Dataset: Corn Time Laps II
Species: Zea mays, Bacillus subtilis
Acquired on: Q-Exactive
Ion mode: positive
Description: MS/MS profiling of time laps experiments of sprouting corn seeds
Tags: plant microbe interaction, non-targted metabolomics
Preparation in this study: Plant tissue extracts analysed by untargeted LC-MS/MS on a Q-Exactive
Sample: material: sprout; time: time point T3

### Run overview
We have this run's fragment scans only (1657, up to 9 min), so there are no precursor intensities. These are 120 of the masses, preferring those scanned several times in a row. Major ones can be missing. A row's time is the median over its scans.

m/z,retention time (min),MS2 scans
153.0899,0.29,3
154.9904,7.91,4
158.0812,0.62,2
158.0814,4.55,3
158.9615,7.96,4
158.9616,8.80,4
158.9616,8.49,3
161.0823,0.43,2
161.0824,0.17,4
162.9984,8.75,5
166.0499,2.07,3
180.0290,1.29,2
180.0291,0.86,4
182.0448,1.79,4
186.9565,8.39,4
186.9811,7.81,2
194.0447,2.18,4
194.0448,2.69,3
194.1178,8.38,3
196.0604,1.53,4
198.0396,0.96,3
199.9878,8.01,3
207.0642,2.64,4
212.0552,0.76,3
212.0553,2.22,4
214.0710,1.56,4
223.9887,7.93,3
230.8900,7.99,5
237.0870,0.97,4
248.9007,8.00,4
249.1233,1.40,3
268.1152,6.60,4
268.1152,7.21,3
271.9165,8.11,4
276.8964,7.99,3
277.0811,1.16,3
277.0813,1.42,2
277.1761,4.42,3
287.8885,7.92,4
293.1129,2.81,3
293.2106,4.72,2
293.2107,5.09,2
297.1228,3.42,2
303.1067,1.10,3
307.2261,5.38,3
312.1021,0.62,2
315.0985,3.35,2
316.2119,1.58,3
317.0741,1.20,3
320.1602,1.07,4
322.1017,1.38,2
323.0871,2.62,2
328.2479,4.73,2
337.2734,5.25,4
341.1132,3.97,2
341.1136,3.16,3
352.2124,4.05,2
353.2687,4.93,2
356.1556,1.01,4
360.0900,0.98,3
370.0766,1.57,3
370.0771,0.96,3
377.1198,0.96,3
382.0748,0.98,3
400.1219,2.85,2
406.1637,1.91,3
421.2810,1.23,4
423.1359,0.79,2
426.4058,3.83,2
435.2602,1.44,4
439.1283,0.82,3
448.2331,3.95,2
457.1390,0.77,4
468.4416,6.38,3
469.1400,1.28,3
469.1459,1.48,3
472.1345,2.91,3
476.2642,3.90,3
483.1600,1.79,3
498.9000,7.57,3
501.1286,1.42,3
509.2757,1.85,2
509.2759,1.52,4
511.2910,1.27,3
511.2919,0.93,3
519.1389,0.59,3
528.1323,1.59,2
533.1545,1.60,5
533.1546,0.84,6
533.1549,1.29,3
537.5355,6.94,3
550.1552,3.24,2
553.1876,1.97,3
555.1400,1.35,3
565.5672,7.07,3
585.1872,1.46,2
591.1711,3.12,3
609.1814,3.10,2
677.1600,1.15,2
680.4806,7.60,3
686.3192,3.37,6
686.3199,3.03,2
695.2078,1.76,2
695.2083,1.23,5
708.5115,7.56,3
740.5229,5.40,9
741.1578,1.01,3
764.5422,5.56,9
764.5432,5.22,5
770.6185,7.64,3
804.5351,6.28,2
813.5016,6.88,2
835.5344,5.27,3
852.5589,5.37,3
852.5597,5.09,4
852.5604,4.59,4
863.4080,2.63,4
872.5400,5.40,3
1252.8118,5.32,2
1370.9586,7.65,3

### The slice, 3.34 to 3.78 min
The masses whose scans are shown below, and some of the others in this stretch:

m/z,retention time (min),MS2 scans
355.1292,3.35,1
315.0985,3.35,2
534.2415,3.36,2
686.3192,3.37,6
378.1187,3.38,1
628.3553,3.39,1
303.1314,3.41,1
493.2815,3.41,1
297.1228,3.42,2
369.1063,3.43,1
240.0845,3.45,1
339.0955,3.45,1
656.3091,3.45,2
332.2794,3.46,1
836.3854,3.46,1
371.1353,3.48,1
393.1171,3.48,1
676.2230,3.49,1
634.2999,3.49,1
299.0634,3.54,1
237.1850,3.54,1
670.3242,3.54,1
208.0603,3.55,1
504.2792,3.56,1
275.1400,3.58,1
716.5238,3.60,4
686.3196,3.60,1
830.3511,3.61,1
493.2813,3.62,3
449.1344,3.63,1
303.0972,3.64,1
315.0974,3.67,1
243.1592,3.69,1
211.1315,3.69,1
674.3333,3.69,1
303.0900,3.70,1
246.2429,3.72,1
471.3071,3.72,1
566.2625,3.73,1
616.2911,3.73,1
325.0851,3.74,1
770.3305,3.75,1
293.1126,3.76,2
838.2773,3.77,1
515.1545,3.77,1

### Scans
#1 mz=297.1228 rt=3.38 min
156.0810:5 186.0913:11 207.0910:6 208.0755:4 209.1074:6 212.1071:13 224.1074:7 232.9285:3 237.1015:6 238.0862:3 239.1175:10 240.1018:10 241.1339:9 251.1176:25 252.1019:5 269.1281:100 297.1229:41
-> Likely formula C17H16N2O3 ([M+H]+, ion C17H17N2O3+).
Peak formulas, by exact mass:
297.1229 precursor
269.1281 C16H17N2O2+ (loss of CO)
252.1019 C16H14NO2+ (loss of CH3NO)
251.1176 C16H15N2O+ (loss of CH2O2)
241.1339 C15H17N2O+ (loss of C2O2)
240.1018 C15H14NO2+ (loss of C2H3NO)
239.1175 C15H15N2O+ (loss of C2H2O2)
237.1015 C15H13N2O+ (loss of C2H4O2)
224.1074 C15H14NO+ (loss of C2H3NO2)
212.1071 C14H14NO+ (loss of C3H3NO2)
209.1074 C14H13N2+ (loss of C3H4O3)
207.0910 C14H11N2+ (loss of C3H6O3)
186.0913 C12H12NO+
156.0810 C11H10N+

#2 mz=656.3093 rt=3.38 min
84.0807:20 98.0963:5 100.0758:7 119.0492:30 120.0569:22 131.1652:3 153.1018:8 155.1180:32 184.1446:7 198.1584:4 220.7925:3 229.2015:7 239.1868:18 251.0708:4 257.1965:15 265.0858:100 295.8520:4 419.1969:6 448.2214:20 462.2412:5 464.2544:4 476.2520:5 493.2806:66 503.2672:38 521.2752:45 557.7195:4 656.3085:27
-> Fragments with one fitting formula: 155.1180 C8H15N2O+, 100.0758 C5H10NO+, 98.0963 C6H12N+, 84.0807 C5H10N+. Possible markers: 84.0807 (lysine or pipecolate immonium). Formula: undetermined. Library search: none.

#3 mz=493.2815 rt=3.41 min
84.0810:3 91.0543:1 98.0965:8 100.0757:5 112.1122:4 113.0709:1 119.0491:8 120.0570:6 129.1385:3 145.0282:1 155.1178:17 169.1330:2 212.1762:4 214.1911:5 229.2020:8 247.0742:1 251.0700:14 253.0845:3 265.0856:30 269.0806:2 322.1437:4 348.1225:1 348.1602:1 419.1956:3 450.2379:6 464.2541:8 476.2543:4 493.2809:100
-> Tentatively O=C1C2c3cc(ccc3OC2c2ccc(O)cc2)C2CC(O)=NCCCN1CCCCNCCCN2 or a related isomer (C28H36N4O4, [M+H]+). Likely class: 2-arylbenzofuran flavonoids.
Peak formulas, by exact mass:
493.2809 precursor
476.2543 C28H34N3O4+ (loss of NH3)
464.2541 C27H34N3O4+ (loss of CH3N)
450.2379 C26H32N3O4+ (loss of C2H5N)
419.1956 C25H27N2O4+ (loss of C3H10N2)
348.1225 C21H18NO4+
322.1437 C20H20NO3+
269.0806 C16H13O4+
265.0856 C17H13O3+
251.0700 C16H11O3+
229.2020 C11H25N4O+
214.1911 C11H24N3O+
212.1762 C11H22N3O+
169.1330 C9H17N2O+
155.1178 C8H15N2O+
129.1385 C7H17N2+
120.0570 C8H8O+•
119.0491 C8H7O+
112.1122 C7H14N+
100.0757 C5H10NO+
98.0965 C6H12N+
84.0810 C5H10N+
Possible structures for C28H36N4O4 [M+H]+ (probability):
O=C1C2c3cc(ccc3OC2c2ccc(O)cc2)C2CC(O)=NCCCN1CCCCNCCCN2 35%
O=C1CC2NCCCNCCCCN(CCCN1)C(=O)C=Cc1ccc(O)c(c1)Oc1ccc2cc1 12%
O=C1CC2NCCCNCCCCN(CCCN1)C(=O)C1c3c(cccc32)OC1c1ccc(O)cc1 11%
O=C1CC2NCCCCNCCCN(CCCN1)C(=O)C1c3cc2ccc3OC1c1ccc(O)cc1 6%
none of these 36%

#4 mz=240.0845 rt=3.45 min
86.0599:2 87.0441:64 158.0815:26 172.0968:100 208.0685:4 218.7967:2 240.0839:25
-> Fragments with one fitting formula: 172.0968 C8H14NO3+, 158.0815 C7H12NO3+, 87.0441 C4H7O2+. Candidate ion formulas, none certain: C9H15NNaO5+, score 0.18. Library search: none.

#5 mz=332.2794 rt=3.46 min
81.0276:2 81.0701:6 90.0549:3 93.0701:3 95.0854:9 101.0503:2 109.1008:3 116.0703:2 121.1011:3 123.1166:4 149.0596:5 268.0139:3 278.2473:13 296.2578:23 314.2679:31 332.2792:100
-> Likely formula C18H37NO4 ([M+H]+, ion C18H38NO4+).
Peak formulas, by exact mass:
332.2792 precursor
314.2679 C18H36NO3+ (loss of H2O)
296.2578 C18H34NO2+ (loss of 2 H2O)
278.2473 C18H32NO+ (loss of 3 H2O)
123.1166 C9H15+
121.1011 C9H13+
116.0703 C5H10NO2+
109.1008 C8H13+
95.0854 C7H11+
93.0701 C7H9+
90.0549 C3H8NO2+
81.0701 C6H9+

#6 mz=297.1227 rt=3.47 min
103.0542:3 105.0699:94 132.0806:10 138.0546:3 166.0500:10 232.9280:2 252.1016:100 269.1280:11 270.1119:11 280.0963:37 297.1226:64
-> Tentative composition C17H17N2O3+.
Peak formulas, by exact mass:
297.1226 precursor
280.0963 C17H14NO3+ (loss of NH3)
270.1119 C16H16NO3+ (loss of HCN)
269.1280 C16H17N2O2+ (loss of CO)
252.1016 C16H14NO2+ (loss of CH3NO)
166.0500 C8H8NO3+
132.0806 C9H10N+
105.0699 C8H9+

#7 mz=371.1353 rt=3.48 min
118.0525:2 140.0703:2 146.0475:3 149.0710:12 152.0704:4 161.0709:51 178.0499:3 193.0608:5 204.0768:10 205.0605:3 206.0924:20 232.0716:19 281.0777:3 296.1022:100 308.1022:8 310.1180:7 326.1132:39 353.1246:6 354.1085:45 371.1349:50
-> Tentative composition C18H19N4O5+.
Peak formulas, by exact mass:
371.1349 precursor
354.1085 C18H16N3O5+ (loss of NH3)
353.1246 C18H17N4O4+ (loss of H2O)
326.1132 C17H16N3O4+ (loss of CH3NO)
310.1180 C17H16N3O3+ (loss of CH3NO2)
308.1022 C17H14N3O3+ (loss of CH5NO2)
296.1022 C16H14N3O3+ (loss of C2H5NO2)
232.0716 C11H10N3O3+
206.0924 C10H12N3O2+
204.0768 C10H10N3O2+
193.0608 C9H9N2O3+
161.0709 C9H9N2O+
152.0704 C8H10NO2+
149.0710 C8H9N2O+

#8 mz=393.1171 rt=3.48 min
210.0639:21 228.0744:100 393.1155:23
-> Tentative composition C18H18N4NaO5+. This ion alone may not settle the call.
Peak formulas, by exact mass:
393.1155 precursor
228.0744 C10H11N3NaO2+
210.0639 C10H9N3NaO+

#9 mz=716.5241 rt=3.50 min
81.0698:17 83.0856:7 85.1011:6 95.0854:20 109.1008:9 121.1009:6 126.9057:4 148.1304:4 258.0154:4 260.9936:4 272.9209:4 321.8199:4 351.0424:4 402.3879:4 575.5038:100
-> Lipid: PE 34:2 (C39H74NO8P, [M+H]+).
Peak formulas, by exact mass:
575.5038 C37H67O4+
258.0154 C9H9NO6P+
121.1009 C9H13+
109.1008 C8H13+
95.0854 C7H11+
85.1011 C6H13+
83.0856 C6H11+
81.0698 C6H9+

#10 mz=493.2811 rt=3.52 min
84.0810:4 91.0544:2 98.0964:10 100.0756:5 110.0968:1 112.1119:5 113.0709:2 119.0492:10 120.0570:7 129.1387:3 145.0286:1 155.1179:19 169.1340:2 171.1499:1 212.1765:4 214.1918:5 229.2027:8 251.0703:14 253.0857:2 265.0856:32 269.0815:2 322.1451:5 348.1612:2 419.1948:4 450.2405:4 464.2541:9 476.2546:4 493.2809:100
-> Tentatively O=C1C2c3cc(ccc3OC2c2ccc(O)cc2)C2CC(O)=NCCCN1CCCCNCCCN2 or a related isomer (C28H36N4O4, [M+H]+). Likely class: 2-arylbenzofuran flavonoids.
Peak formulas, by exact mass:
493.2809 precursor
476.2546 C28H34N3O4+ (loss of NH3)
464.2541 C27H34N3O4+ (loss of CH3N)
450.2405 C26H32N3O4+ (loss of C2H5N)
419.1948 C25H27N2O4+ (loss of C3H10N2)
322.1451 C20H20NO3+
265.0856 C17H13O3+
253.0857 C16H13O3+
251.0703 C16H11O3+
229.2027 C11H25N4O+
214.1918 C11H24N3O+
212.1765 C11H22N3O+
169.1340 C9H17N2O+
155.1179 C8H15N2O+
129.1387 C7H17N2+
120.0570 C8H8O+•
119.0492 C8H7O+
113.0709 C5H9N2O+
112.1119 C7H14N+
100.0756 C5H10NO+
98.0964 C6H12N+
91.0544 C7H7+
84.0810 C5H10N+
Possible structures for C28H36N4O4 [M+H]+ (probability):
O=C1C2c3cc(ccc3OC2c2ccc(O)cc2)C2CC(O)=NCCCN1CCCCNCCCN2 35%
O=C1CC2NCCCNCCCCN(CCCN1)C(=O)C=Cc1ccc(O)c(c1)Oc1ccc2cc1 12%
O=C1CC2NCCCNCCCCN(CCCN1)C(=O)C1c3c(cccc32)OC1c1ccc(O)cc1 11%
O=C1CC2NCCCCNCCCN(CCCN1)C(=O)C1c3cc2ccc3OC1c1ccc(O)cc1 6%
none of these 36%

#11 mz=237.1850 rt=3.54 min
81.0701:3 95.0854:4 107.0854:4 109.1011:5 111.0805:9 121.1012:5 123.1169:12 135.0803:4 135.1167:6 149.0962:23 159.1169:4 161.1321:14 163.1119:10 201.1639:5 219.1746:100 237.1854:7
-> Likely formula C15H24O2 ([M+H]+, ion C15H25O2+). Likely class: Prenol lipids.
Peak formulas, by exact mass:
237.1854 precursor
219.1746 C15H23O+ (loss of H2O)
201.1639 C15H21+ (loss of 2 H2O)
163.1119 C11H15O+ (loss of C4H10O)
161.1321 C12H17+ (loss of C3H8O2)
149.0962 C10H13O+ (loss of C5H12O)
135.1167 C10H15+
123.1169 C9H15+
121.1012 C9H13+
111.0805 C7H11O+
109.1011 C8H13+
107.0854 C8H11+
Possible structures for C15H24O2 [M+H]+ (probability):
CC1=CC2C(CC1=O)C(C)CC(O)C2C(C)C 24%
Carissone, CC1=C2CC(C(C)(C)O)CCC2(C)CCC1=O 21%
11-hydroxyeremophil-1(10)-en-2-one, CC1CC(=O)C=C2CCC(C(C)(C)O)CC21C 4%
CC1CC(=O)C2=C1CC(C(C)(C)O)CCC2C 3%
none of these 48%

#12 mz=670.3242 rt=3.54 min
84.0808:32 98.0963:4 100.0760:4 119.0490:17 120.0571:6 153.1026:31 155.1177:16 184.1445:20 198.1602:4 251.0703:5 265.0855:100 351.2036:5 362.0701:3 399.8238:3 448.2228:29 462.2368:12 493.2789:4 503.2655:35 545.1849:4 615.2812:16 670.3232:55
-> Fragments with one fitting formula: 153.1026 C8H13N2O+, 84.0808 C5H10N+. Possible markers: 84.0808 (lysine or pipecolate immonium). Formula: undetermined. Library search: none.

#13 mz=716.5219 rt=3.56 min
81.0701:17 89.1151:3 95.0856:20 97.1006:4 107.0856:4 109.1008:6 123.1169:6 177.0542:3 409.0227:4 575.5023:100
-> Lipid: PE 34:2 (C39H74NO8P, [M+H]+).
Peak formulas, by exact mass:
575.5023 C37H67O4+
123.1169 C9H15+
109.1008 C8H13+
107.0856 C8H11+
95.0856 C7H11+
81.0701 C6H9+

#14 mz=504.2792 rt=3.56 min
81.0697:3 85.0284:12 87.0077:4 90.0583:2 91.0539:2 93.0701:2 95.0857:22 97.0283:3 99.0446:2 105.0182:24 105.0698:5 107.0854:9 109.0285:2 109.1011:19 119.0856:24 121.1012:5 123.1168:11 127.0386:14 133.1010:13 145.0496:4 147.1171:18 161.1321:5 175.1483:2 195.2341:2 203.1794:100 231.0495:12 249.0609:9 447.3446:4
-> Likely formula C24H38O10 ([M+NH4]+, ion C24H42NO10+). Likely class: Prenol lipids.
Peak formulas, by exact mass:
249.0609 C9H13O8+
231.0495 C9H11O7+
203.1794 C15H23+
161.1321 C12H17+
147.1171 C11H15+
133.1010 C10H13+
127.0386 C6H7O3+
123.1168 C9H15+
121.1012 C9H13+
119.0856 C9H11+
109.1011 C8H13+
107.0854 C8H11+
105.0698 C8H9+
105.0182 C3H5O4+
95.0857 C7H11+
85.0284 C4H5O2+

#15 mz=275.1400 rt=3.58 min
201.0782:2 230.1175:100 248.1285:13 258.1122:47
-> Elutes with scan 11, and the two masses fit one molecule, C15H24O2, as [M+H]+ there and [M+K]+ here. Without that clue: Ion C15H19N2O3+; neutral C15H18N2O3, RDBE 8; structure open.
Peak formulas, by exact mass:
258.1122 C15H16NO3+ (loss of NH3)
248.1285 C14H18NO3+ (loss of HCN)
230.1175 C14H16NO2+ (loss of CH3NO)

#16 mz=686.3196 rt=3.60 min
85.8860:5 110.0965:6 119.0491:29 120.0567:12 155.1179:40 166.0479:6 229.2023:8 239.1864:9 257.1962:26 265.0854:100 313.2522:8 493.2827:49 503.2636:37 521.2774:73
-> Fragments with one fitting formula: 155.1179 C8H15N2O+, 110.0965 C7H12N+. Candidate ion formulas, none certain: C38H48N5O3S2+, score 0.21. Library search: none.

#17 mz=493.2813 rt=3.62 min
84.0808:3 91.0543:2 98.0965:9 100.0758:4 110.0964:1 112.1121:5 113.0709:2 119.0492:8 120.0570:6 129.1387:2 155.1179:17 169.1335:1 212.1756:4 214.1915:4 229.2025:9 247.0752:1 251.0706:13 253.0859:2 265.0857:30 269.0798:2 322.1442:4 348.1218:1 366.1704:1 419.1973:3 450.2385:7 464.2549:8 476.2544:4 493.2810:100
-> Tentatively O=C1C2c3cc(ccc3OC2c2ccc(O)cc2)C2CC(O)=NCCCN1CCCCNCCCN2 or a related isomer (C28H36N4O4, [M+H]+). Likely class: 2-arylbenzofuran flavonoids.
Peak formulas, by exact mass:
493.2810 precursor
476.2544 C28H34N3O4+ (loss of NH3)
464.2549 C27H34N3O4+ (loss of CH3N)
450.2385 C26H32N3O4+ (loss of C2H5N)
419.1973 C25H27N2O4+ (loss of C3H10N2)
322.1442 C20H20NO3+
265.0857 C17H13O3+
253.0859 C16H13O3+
251.0706 C16H11O3+
229.2025 C11H25N4O+
214.1915 C11H24N3O+
212.1756 C11H22N3O+
155.1179 C8H15N2O+
129.1387 C7H17N2+
120.0570 C8H8O+•
119.0492 C8H7O+
113.0709 C5H9N2O+
112.1121 C7H14N+
100.0758 C5H10NO+
98.0965 C6H12N+
91.0543 C7H7+
84.0808 C5H10N+
Possible structures for C28H36N4O4 [M+H]+ (probability):
O=C1C2c3cc(ccc3OC2c2ccc(O)cc2)C2CC(O)=NCCCN1CCCCNCCCN2 35%
O=C1CC2NCCCNCCCCN(CCCN1)C(=O)C=Cc1ccc(O)c(c1)Oc1ccc2cc1 12%
O=C1CC2NCCCNCCCCN(CCCN1)C(=O)C1c3c(cccc32)OC1c1ccc(O)cc1 11%
O=C1CC2NCCCCNCCCN(CCCN1)C(=O)C1c3cc2ccc3OC1c1ccc(O)cc1 6%
none of these 36%

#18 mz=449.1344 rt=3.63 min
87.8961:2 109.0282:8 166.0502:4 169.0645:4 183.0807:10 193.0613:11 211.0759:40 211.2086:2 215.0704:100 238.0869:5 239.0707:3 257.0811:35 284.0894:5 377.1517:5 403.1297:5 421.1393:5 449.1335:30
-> Candidate ion formulas, none certain: C24H21N2O7+, score 0.83. If right, neutral C24H20N2O7, [M+H]+. Under C24H21N2O7+: assigned ions: 421.1393 C23H21N2O6+, 403.1297 C23H19N2O5+, 257.0811 C15H13O4+, 238.0869 C15H12NO2+, 215.0704 C13H11O3+, 211.0759 C14H11O2+, 193.0613 C9H9N2O3+, 183.0807 C13H11O+, 166.0502 C8H8NO3+, 109.0282 C6H5O2+. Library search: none.

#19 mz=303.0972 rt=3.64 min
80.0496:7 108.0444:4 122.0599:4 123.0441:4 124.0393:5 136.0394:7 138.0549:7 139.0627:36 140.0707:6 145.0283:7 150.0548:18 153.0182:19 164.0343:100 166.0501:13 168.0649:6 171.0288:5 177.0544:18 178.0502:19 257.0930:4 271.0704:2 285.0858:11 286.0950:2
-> Likely formula C15H14N2O5 ([M+H]+, ion C15H15N2O5+).
Peak formulas, by exact mass:
285.0858 C15H13N2O4+ (loss of H2O)
178.0502 C9H8NO3+
177.0544 C10H9O3+
171.0288 C7H7O5+
168.0649 C8H10NO3+
166.0501 C8H8NO3+
164.0343 C8H6NO3+
153.0182 C7H5O4+
150.0548 C8H8NO2+
145.0283 C9H5O2+
140.0707 C7H10NO2+
139.0627 C7H9NO2+•
138.0549 C7H8NO2+
136.0394 C7H6NO2+
124.0393 C6H6NO2+
123.0441 C7H7O2+
122.0599 C7H8NO+
108.0444 C6H6NO+
80.0496 C5H6N+

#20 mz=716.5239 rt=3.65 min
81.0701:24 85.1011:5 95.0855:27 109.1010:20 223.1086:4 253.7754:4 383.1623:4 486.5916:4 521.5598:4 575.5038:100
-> Fragments are those of a phosphatidylethanolamine. Mass fits PE 34:2, C39H74NO8P, as [M+H]+.
Peak formulas, by exact mass:
575.5038 C37H67O4+
109.1010 C8H13+
95.0855 C7H11+
85.1011 C6H13+
81.0701 C6H9+

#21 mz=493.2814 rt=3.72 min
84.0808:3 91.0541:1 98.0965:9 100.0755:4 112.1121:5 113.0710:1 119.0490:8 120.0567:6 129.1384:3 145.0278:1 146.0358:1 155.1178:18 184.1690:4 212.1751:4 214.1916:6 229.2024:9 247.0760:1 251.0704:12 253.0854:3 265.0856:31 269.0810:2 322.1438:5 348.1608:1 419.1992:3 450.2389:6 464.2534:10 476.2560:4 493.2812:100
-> Tentatively O=C1C2c3cc(ccc3OC2c2ccc(O)cc2)C2CC(O)=NCCCN1CCCCNCCCN2 or a related isomer (C28H36N4O4, [M+H]+). Likely class: 2-arylbenzofuran flavonoids.
Peak formulas, by exact mass:
493.2812 precursor
476.2560 C28H34N3O4+ (loss of NH3)
464.2534 C27H34N3O4+ (loss of CH3N)
450.2389 C26H32N3O4+ (loss of C2H5N)
348.1608 C22H22NO3+
322.1438 C20H20NO3+
265.0856 C17H13O3+
253.0854 C16H13O3+
251.0704 C16H11O3+
229.2024 C11H25N4O+
214.1916 C11H24N3O+
212.1751 C11H22N3O+
184.1690 C11H22NO+
155.1178 C8H15N2O+
129.1384 C7H17N2+
120.0567 C8H8O+•
119.0490 C8H7O+
112.1121 C7H14N+
100.0755 C5H10NO+
98.0965 C6H12N+
84.0808 C5H10N+
Possible structures for C28H36N4O4 [M+H]+ (probability):
O=C1C2c3cc(ccc3OC2c2ccc(O)cc2)C2CC(O)=NCCCN1CCCCNCCCN2 35%
O=C1CC2NCCCNCCCCN(CCCN1)C(=O)C=Cc1ccc(O)c(c1)Oc1ccc2cc1 12%
O=C1CC2NCCCNCCCCN(CCCN1)C(=O)C1c3c(cccc32)OC1c1ccc(O)cc1 11%
O=C1CC2NCCCCNCCCN(CCCN1)C(=O)C1c3cc2ccc3OC1c1ccc(O)cc1 6%
none of these 36%

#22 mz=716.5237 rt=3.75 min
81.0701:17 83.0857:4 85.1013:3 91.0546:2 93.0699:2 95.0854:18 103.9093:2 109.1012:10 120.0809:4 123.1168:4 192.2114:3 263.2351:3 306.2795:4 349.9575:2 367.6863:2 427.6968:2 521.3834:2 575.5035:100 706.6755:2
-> PE 34:2, C39H74NO8P, [M+H]+; phosphatidylethanolamine by its class-specific fragments.
Peak formulas, by exact mass:
575.5035 C37H67O4+
123.1168 C9H15+
109.1012 C8H13+
95.0854 C7H11+
81.0701 C6H9+

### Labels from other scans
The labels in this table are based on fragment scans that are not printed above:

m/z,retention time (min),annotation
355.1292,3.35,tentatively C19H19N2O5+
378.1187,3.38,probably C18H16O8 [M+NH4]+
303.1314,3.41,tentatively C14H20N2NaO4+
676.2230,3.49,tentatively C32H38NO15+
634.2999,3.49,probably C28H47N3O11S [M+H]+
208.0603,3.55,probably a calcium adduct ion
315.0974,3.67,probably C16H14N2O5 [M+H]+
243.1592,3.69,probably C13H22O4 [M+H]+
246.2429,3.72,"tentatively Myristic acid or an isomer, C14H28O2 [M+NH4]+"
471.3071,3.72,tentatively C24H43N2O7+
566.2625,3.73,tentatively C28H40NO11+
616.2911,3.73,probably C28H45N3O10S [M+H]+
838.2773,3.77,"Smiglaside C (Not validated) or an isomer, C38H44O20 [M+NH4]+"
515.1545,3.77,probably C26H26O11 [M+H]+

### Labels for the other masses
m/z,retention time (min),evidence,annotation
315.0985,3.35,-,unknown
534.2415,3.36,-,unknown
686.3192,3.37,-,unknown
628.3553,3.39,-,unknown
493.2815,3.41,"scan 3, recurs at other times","tentatively O=C1C2c3cc(ccc3OC2c2ccc(O)cc2)C2CC(O)=NCCCN1CCCCNCCCN2 or an isomer, C28H36N4O4 [M+H]+ (perhaps background, or a peak's tail)"
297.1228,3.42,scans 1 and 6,probably C17H16N2O3 [M+H]+
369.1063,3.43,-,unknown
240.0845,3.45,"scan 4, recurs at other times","unknown (perhaps background, or a peak's tail)"
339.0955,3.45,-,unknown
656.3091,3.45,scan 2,unknown
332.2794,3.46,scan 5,probably C18H37NO4 [M+H]+
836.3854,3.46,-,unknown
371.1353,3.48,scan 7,tentatively C18H19N4O5+
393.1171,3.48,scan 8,tentatively C18H18N4NaO5+
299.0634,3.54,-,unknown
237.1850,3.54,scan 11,probably C15H24O2 [M+H]+
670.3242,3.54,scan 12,unknown
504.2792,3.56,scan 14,probably C24H38O10 [M+NH4]+
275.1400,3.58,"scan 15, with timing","C15H19N2O3+, though it may just be [M+K]+ of the molecule that gives 237.1850 (C15H24O2)"
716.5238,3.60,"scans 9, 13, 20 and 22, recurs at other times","PE 34:2, C39H74NO8P [M+H]+ (perhaps background, or a peak's tail)"
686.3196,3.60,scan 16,unknown
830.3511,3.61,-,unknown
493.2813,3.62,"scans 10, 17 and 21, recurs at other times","tentatively O=C1C2c3cc(ccc3OC2c2ccc(O)cc2)C2CC(O)=NCCCN1CCCCNCCCN2 or an isomer, C28H36N4O4 [M+H]+ (perhaps background, or a peak's tail)"
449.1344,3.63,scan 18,unknown
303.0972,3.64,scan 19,probably C15H14N2O5 [M+H]+
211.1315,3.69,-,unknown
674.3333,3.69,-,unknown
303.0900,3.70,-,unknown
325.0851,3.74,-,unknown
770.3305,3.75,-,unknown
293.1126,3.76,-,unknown